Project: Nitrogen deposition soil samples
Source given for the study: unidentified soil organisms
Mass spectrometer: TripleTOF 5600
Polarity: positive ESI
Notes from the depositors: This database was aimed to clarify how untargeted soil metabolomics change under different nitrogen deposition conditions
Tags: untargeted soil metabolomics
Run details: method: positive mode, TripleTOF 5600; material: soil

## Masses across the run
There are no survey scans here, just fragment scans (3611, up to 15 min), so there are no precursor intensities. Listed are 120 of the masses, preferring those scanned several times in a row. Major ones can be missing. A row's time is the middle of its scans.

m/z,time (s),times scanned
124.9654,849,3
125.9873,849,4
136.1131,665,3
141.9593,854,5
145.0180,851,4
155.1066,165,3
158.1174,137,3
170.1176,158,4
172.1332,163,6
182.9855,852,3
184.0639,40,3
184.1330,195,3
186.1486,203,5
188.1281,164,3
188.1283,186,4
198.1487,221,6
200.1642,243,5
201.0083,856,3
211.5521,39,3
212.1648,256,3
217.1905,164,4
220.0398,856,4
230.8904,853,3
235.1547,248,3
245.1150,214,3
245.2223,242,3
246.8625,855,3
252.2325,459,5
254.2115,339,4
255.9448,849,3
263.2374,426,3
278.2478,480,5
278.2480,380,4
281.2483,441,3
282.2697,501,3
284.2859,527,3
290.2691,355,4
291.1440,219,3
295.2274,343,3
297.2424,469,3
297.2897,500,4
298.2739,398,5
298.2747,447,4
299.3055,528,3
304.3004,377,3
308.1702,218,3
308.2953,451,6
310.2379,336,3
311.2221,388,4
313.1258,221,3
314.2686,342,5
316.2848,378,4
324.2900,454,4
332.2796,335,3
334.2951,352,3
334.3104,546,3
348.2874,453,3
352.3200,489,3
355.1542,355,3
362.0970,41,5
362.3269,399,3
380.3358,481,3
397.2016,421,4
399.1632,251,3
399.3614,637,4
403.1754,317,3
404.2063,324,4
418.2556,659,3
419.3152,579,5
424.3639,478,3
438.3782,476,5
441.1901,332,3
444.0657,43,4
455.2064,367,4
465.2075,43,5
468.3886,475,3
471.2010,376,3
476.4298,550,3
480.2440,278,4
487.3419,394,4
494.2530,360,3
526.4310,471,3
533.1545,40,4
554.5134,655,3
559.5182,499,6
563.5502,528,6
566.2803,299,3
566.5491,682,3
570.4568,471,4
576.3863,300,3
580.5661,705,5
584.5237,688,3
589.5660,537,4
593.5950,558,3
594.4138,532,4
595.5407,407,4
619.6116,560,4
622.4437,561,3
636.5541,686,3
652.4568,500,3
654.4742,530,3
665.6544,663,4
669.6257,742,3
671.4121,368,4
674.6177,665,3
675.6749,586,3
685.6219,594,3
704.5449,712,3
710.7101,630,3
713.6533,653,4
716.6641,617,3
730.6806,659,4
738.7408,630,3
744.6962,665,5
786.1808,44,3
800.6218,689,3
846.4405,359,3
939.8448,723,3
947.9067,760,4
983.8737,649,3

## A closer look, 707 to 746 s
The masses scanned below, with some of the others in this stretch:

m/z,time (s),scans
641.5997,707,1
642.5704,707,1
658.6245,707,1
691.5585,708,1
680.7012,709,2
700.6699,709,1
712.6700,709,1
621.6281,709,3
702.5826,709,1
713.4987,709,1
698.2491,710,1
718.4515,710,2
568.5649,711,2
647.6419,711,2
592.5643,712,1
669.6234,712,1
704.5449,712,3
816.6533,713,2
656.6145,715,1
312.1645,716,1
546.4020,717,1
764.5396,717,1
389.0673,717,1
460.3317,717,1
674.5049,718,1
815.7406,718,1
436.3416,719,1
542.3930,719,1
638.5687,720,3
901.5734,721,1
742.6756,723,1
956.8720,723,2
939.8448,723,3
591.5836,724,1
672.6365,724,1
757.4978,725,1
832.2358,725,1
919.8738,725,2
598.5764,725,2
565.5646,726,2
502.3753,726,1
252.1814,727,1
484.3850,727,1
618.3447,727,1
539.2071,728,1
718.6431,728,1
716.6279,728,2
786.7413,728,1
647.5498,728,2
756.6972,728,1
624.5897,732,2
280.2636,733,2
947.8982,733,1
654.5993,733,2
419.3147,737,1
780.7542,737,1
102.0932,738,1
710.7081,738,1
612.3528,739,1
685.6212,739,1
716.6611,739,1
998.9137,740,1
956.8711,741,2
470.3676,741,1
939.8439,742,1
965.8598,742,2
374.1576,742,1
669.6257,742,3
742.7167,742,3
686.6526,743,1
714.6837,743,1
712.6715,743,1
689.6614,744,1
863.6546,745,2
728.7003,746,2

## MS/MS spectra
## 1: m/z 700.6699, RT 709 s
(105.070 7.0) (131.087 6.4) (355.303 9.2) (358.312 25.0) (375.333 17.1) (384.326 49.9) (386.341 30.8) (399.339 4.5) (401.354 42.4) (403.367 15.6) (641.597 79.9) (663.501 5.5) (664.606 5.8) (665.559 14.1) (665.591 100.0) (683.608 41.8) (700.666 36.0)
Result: Mass differences fit C3H9N to 641.597. Small ions: 131.087 C10H11+.

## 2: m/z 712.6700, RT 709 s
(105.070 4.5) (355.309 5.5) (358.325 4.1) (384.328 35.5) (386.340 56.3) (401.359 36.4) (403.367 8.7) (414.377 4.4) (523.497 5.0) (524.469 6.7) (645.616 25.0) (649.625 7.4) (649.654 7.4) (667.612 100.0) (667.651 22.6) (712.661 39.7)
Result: Mass differences fit CH3NO to 667.651, C2H7N to 667.612.

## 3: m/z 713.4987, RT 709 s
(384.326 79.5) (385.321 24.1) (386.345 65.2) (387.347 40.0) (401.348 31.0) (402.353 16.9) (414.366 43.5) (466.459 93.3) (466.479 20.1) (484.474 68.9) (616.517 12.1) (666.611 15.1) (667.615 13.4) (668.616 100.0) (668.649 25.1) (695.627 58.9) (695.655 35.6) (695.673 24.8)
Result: Unassigned.

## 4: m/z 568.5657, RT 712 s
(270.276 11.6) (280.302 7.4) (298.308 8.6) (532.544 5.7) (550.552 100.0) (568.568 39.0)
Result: A weak lead: Cer 36:0;O2, C36H73NO3, [M+H]+.
Peak assignments: 280.302 = C19H38N+ | 298.308 = C19H40NO+ | 532.544 = C36H70NO+ (2 H2O lost) | 550.552 = C36H72NO2+ (H2O lost) | 568.568 = precursor

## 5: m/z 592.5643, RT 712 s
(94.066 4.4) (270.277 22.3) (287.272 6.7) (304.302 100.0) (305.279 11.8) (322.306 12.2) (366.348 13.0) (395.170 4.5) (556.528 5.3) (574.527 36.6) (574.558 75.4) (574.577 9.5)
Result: A weak lead: Cer 38:2;O2, C38H73NO3, [M+H]+. This scan alone may not settle the call.
Peak assignments: 94.066 = C6H8N+ | 270.277 = C17H36NO+ | 287.272 = C21H35+ | 304.302 = C21H38N+ | 574.558 = C38H72NO2+ (H2O lost)

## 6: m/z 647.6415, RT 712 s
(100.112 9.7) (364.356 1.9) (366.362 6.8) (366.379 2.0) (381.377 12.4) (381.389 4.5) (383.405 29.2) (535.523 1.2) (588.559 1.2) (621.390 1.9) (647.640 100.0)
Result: Composition C42H83N2O2+; not identified further. This scan alone may not settle the call.

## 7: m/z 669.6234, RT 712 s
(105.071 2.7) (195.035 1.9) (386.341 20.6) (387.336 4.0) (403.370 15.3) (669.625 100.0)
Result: C42H82N2NaO2+; most likely C42H82N2O2 as [M+Na]+. No structure assigned. Likely class: Fatty Acyls. This ion alone may not settle the call.
Peak assignments: 105.071 = C8H9+ | 386.341 = C24H45NNaO+ | 387.336 = C23H44N2NaO+ | 669.625 = precursor

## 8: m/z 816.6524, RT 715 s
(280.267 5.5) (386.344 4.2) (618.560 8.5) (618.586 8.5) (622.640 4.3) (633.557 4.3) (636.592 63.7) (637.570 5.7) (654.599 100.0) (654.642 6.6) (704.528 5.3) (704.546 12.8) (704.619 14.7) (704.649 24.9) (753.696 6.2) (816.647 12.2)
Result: C46H90NO10+; most likely C46H89NO10 as [M+H]+. No structure assigned.
Peak assignments: 386.344 = C26H44NO+ | 618.586 = C40H76NO3+ | 636.592 = C40H78NO4+ | 654.599 = C40H80NO5+ | 654.642 = C41H84NO4+ | 704.528 = C38H74NO10+ | 704.619 = C44H82NO5+ | 704.649 = C45H86NO4+

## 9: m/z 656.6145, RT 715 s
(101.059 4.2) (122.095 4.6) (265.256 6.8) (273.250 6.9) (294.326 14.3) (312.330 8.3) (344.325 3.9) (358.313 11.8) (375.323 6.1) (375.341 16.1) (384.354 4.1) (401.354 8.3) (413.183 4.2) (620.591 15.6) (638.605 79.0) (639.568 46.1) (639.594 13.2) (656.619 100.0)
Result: Ion formula probably C40H82NO5+. This scan alone may not settle the call.
Peak assignments: 101.059 = C5H9O2+ | 358.313 = C24H40NO+ | 638.605 = C40H80NO4+ (H2O lost) | 639.594 = C40H79O5+ (NH3 lost) | 656.619 = precursor

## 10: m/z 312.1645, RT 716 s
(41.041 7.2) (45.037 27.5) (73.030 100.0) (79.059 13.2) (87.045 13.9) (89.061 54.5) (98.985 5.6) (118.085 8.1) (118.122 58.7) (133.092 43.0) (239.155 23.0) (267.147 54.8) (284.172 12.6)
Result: Mass differences fit CO to 284.172. Small ions: 118.122 C6H16NO+, 89.061 C4H9O2+, 87.045 C4H7O2+.

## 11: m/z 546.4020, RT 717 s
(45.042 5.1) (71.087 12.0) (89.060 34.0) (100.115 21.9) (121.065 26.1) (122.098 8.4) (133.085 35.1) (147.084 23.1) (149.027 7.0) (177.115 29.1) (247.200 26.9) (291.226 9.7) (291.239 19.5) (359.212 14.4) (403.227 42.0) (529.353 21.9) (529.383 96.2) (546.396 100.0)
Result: Ion formula probably C29H56NO8+.

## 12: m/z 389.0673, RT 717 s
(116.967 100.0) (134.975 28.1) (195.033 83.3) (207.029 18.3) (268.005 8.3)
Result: Candidate ion formulas, none certain: C13H18N4O6PS+, score 0.16.

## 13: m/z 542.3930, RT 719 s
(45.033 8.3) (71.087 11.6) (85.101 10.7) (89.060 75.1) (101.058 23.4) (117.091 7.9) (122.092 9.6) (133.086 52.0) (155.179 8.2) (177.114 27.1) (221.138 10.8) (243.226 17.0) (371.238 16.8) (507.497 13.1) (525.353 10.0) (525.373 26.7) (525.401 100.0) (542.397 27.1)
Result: Small ions: 155.179 C11H23+, 89.060 C4H9O2+, 85.101 C6H13+, 71.087 C5H11+, 45.033 C2H5O+.

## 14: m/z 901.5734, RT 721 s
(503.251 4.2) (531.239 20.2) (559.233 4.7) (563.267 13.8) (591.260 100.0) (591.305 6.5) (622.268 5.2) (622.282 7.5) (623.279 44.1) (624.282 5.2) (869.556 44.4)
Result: Ion formula probably C56H77N4O6+. Likely class: Tetrapyrroles and derivatives.
Peak assignments: 503.251 = C30H35N2O5+ | 531.239 = C33H31N4O3+ | 559.233 = C34H31N4O4+ | 563.267 = C34H35N4O4+ | 591.260 = C35H35N4O5+ | 869.556 = C55H73N4O5+ (CH4O lost)

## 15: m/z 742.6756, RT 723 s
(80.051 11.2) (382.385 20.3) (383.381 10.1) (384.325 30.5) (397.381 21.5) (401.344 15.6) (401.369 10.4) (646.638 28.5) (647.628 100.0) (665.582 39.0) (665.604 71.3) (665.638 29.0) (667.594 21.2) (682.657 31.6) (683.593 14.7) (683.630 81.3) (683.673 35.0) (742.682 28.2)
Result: Mass differences fit C2H4O2 to 682.657. Small ions: 80.051 C5H6N+.

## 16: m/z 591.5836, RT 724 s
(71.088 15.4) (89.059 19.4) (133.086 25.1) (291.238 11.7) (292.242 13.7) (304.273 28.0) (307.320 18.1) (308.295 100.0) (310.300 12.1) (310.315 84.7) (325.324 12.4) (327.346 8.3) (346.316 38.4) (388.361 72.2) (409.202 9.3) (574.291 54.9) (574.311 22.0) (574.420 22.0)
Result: C38H75N2O2+; most likely C38H74N2O2 as [M+H]+. No structure assigned.

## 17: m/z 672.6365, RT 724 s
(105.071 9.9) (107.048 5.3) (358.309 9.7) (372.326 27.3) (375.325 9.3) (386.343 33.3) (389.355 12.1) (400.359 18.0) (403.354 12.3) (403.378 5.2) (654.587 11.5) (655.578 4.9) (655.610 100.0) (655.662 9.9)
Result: Reads as inorganic or metal-containing ion. This scan alone may not settle the call.

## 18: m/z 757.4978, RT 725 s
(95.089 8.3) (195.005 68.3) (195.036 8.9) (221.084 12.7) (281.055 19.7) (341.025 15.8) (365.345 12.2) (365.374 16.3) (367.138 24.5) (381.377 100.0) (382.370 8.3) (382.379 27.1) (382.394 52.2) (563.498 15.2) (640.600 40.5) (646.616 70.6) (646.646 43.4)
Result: Ion formula probably C39H75NaO10P+.

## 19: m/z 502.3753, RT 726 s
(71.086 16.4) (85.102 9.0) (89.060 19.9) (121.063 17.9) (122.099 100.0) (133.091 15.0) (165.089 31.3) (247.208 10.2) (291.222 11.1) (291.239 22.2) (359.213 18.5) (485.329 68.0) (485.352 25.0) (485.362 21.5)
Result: Mass differences fit NH3 to 485.352. Small ions: 89.060 C4H9O2+, 85.102 C6H13+, 71.086 C5H11+.

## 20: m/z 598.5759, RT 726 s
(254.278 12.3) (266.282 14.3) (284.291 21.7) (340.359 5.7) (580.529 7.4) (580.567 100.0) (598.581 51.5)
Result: Ion formula probably C37H76NO4+. This scan alone may not settle the call.
Peak assignments: 340.359 = C22H46NO+ | 580.567 = C37H74NO3+ (H2O lost) | 598.581 = precursor

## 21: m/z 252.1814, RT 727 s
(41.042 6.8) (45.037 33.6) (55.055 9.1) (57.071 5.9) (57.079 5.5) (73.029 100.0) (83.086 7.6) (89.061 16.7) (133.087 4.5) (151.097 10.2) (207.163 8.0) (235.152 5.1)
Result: Tentatively 2-[2-(2-butoxyethoxy)ethoxy]ethyl formate, CCCCOCCOCCOCCOC=O (C11H22O5, [M+NH4]+). Likely class: Carboxylic acids and derivatives.
Peak assignments: 55.055 = C4H7+ | 57.071 = C4H9+ | 73.029 = C3H5O2+ | 83.086 = C6H11+ | 89.061 = C4H9O2+ | 133.087 = C6H13O3+ | 151.097 = C6H15O4+ | 235.152 = C11H23O5+ (NH3 lost)
Ranked candidates for C11H22O5 [M+NH4]+: 2-[2-(2-butoxyethoxy)ethoxy]ethyl formate, CCCCOCCOCCOCCOC=O, p=59% | other, p=41%

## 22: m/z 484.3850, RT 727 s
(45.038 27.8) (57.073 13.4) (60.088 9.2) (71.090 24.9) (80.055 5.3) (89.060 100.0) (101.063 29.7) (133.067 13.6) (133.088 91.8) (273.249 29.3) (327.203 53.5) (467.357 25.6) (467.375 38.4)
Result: Mass differences fit NH3 to 467.357. Small ions: 89.060 C4H9O2+. Candidate ion formulas, none certain: C23H55N3O5P+, score 0.29.

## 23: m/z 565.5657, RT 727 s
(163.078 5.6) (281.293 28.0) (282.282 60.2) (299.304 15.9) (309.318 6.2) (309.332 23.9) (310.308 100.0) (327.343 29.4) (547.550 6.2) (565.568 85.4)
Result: Composition C36H73N2O2+; not identified further. This scan alone may not settle the call.

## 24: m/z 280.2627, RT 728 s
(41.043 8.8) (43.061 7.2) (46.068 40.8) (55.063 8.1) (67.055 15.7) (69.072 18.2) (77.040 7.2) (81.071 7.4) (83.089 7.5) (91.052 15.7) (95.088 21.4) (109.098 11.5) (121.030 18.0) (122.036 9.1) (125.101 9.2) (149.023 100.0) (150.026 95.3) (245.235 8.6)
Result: Small ions: 81.071 C6H9+, 77.040 C6H5+, 67.055 C5H7+.

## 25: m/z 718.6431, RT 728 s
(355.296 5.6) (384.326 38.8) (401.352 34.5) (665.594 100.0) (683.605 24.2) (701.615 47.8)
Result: C44H84N3O4+; most likely C44H80N2O4 as [M+NH4]+. No structure assigned.
Peak assignments: 355.296 = C20H39N2O3+ | 401.352 = C26H45N2O+ | 665.594 = C44H77N2O2+ (2 H2O + NH3 lost) | 683.605 = C44H79N2O3+ (H2O + NH3 lost) | 701.615 = C44H81N2O4+ (NH3 lost)

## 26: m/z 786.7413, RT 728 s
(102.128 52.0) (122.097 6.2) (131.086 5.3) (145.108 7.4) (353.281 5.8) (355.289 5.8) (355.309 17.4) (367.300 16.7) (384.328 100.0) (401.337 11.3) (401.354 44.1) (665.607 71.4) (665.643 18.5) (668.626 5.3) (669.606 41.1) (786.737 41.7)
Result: Small ions: 131.086 C10H11+, 122.097 C8H12N+, 102.128 C6H16N+.

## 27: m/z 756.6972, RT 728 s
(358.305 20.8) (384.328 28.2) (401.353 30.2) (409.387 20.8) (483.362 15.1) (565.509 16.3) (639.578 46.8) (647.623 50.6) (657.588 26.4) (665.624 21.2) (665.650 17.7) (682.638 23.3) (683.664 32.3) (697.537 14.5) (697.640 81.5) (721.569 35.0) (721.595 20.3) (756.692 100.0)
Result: Unknown.

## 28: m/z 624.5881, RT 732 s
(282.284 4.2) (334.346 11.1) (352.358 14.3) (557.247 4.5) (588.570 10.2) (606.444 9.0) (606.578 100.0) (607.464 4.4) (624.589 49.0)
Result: A weak lead: Cer 39:1;O3, C39H77NO4, [M+H]+.
Peak assignments: 334.346 = C23H44N+ | 352.358 = C23H46NO+ | 588.570 = C39H74NO2+ (2 H2O lost) | 606.578 = C39H76NO3+ (H2O lost) | 624.589 = precursor

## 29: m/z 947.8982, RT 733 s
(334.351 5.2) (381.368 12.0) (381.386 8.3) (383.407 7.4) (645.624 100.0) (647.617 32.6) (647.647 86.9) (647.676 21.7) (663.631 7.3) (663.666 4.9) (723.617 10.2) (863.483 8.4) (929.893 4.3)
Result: Ion formula probably C61H119O6+.

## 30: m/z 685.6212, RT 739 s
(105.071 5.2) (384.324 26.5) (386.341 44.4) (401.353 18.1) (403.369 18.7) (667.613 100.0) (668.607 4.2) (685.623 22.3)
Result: C44H81N2O3+; most likely C44H80N2O3 as [M+H]+. No structure assigned.
Peak assignments: 105.071 = C8H9+ | 384.324 = C26H42NO+ | 386.341 = C26H44NO+ | 401.353 = C26H45N2O+ | 403.369 = C26H47N2O+ | 667.613 = C44H79N2O2+ (H2O lost) | 685.623 = precursor
Ranked candidates for C44H80N2O3 [M+H]+: CCCCCCCCCCCCCCCCCC(=O)NCc1cccc(CNC(=O)CCCCCCCCCCC(O)CCCCCC)c1, p=23% | CCCCCCCCCCCCCCCCCC(=O)NCc1cccc(CNC(=O)CCCCCCCCCCCCCCCCCO)c1 (in silico), p=3% | other, p=74%

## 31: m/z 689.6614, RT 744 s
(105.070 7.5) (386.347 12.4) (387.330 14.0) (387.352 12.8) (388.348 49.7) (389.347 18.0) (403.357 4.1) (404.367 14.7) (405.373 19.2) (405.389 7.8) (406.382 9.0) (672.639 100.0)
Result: Mass differences fit NH3 to 672.639. Small ions: 105.070 C8H9+.

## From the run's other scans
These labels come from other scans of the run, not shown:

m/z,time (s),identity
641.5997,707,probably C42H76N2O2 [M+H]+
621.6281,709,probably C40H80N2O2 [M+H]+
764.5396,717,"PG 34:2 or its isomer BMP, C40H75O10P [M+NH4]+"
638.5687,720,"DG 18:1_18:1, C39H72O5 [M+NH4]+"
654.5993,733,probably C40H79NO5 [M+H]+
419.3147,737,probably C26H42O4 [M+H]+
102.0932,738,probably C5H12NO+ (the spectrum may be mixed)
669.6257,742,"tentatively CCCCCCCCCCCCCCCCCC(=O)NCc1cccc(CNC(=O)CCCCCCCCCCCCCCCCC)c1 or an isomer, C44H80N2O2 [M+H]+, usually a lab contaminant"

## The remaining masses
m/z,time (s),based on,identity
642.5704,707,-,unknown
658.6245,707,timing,probably [M+NH4]+ of the molecule that gives 641.5997 (C42H76N2O2)
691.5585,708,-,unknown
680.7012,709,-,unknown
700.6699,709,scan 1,unknown
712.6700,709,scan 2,unknown
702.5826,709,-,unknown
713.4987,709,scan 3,unknown
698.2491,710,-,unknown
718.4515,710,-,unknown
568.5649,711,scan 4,"tentatively Cer 36:0;O2, C36H73NO3 [M+H]+"
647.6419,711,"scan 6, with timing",probably [M+H]+ of the molecule that gives 669.6234 (C42H82N2O2)
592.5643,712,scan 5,"tentatively Cer 38:2;O2, C38H73NO3 [M+H]+"
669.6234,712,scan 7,probably C42H82N2O2 [M+Na]+
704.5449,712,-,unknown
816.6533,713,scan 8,probably C46H89NO10 [M+H]+
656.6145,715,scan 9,tentatively C40H82NO5+
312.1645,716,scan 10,unknown
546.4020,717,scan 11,tentatively C29H56NO8+
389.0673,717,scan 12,unknown
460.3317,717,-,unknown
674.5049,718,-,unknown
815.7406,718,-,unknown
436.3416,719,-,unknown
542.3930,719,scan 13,unknown
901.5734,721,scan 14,tentatively C56H77N4O6+
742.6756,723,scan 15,unknown
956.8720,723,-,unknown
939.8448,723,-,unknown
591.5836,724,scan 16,probably C38H74N2O2 [M+H]+
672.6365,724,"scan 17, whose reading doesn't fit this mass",unknown
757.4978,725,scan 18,tentatively C39H75NaO10P+
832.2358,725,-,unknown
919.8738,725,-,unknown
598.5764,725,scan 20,tentatively C37H76NO4+
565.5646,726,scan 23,probably C36H73N2O2+
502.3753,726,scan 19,unknown
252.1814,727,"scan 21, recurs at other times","tentatively 2-[2-(2-butoxyethoxy)ethoxy]ethyl formate, C11H22O5 [M+NH4]+, usually a lab contaminant (perhaps background, or a peak's tail)"
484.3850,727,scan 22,unknown
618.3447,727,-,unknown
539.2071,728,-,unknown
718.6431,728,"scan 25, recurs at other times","probably C44H80N2O4 [M+NH4]+ (perhaps background, or a peak's tail)"
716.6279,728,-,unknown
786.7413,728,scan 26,unknown
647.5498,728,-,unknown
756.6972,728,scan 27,unknown
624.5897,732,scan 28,"tentatively Cer 39:1;O3, C39H77NO4 [M+H]+"
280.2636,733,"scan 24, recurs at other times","unknown (perhaps background, or a peak's tail)"
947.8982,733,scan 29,tentatively C61H119O6+
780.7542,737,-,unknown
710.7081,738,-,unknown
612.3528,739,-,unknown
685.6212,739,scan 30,probably C44H80N2O3 [M+H]+
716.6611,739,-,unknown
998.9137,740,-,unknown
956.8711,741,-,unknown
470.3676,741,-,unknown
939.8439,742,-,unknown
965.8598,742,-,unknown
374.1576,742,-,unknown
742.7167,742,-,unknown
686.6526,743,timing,"probably [M+NH4]+ of the molecule that gives 669.6257 (C44H80N2O2), usually a lab contaminant"
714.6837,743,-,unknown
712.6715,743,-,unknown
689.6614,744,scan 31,unknown
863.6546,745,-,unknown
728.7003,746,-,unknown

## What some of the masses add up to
- At 707 s, 2 masses probably come from one molecule, C42H76N2O2: 641.5997 [M+H]+ and 658.6245 [M+NH4]+.
- At 712 s, 2 masses probably come from one molecule, C42H82N2O2: 669.6234 [M+Na]+ and 647.6419 [M+H]+.
- At 742 s, 2 masses probably come from one molecule, tentatively CCCCCCCCCCCCCCCCCC(=O)NCc1cccc(CNC(=O)CCCCCCCCCCCCCCCCC)c1 or an isomer (C44H80N2O2), usually a lab contaminant: 669.6257 [M+H]+ and 686.6526 [M+NH4]+.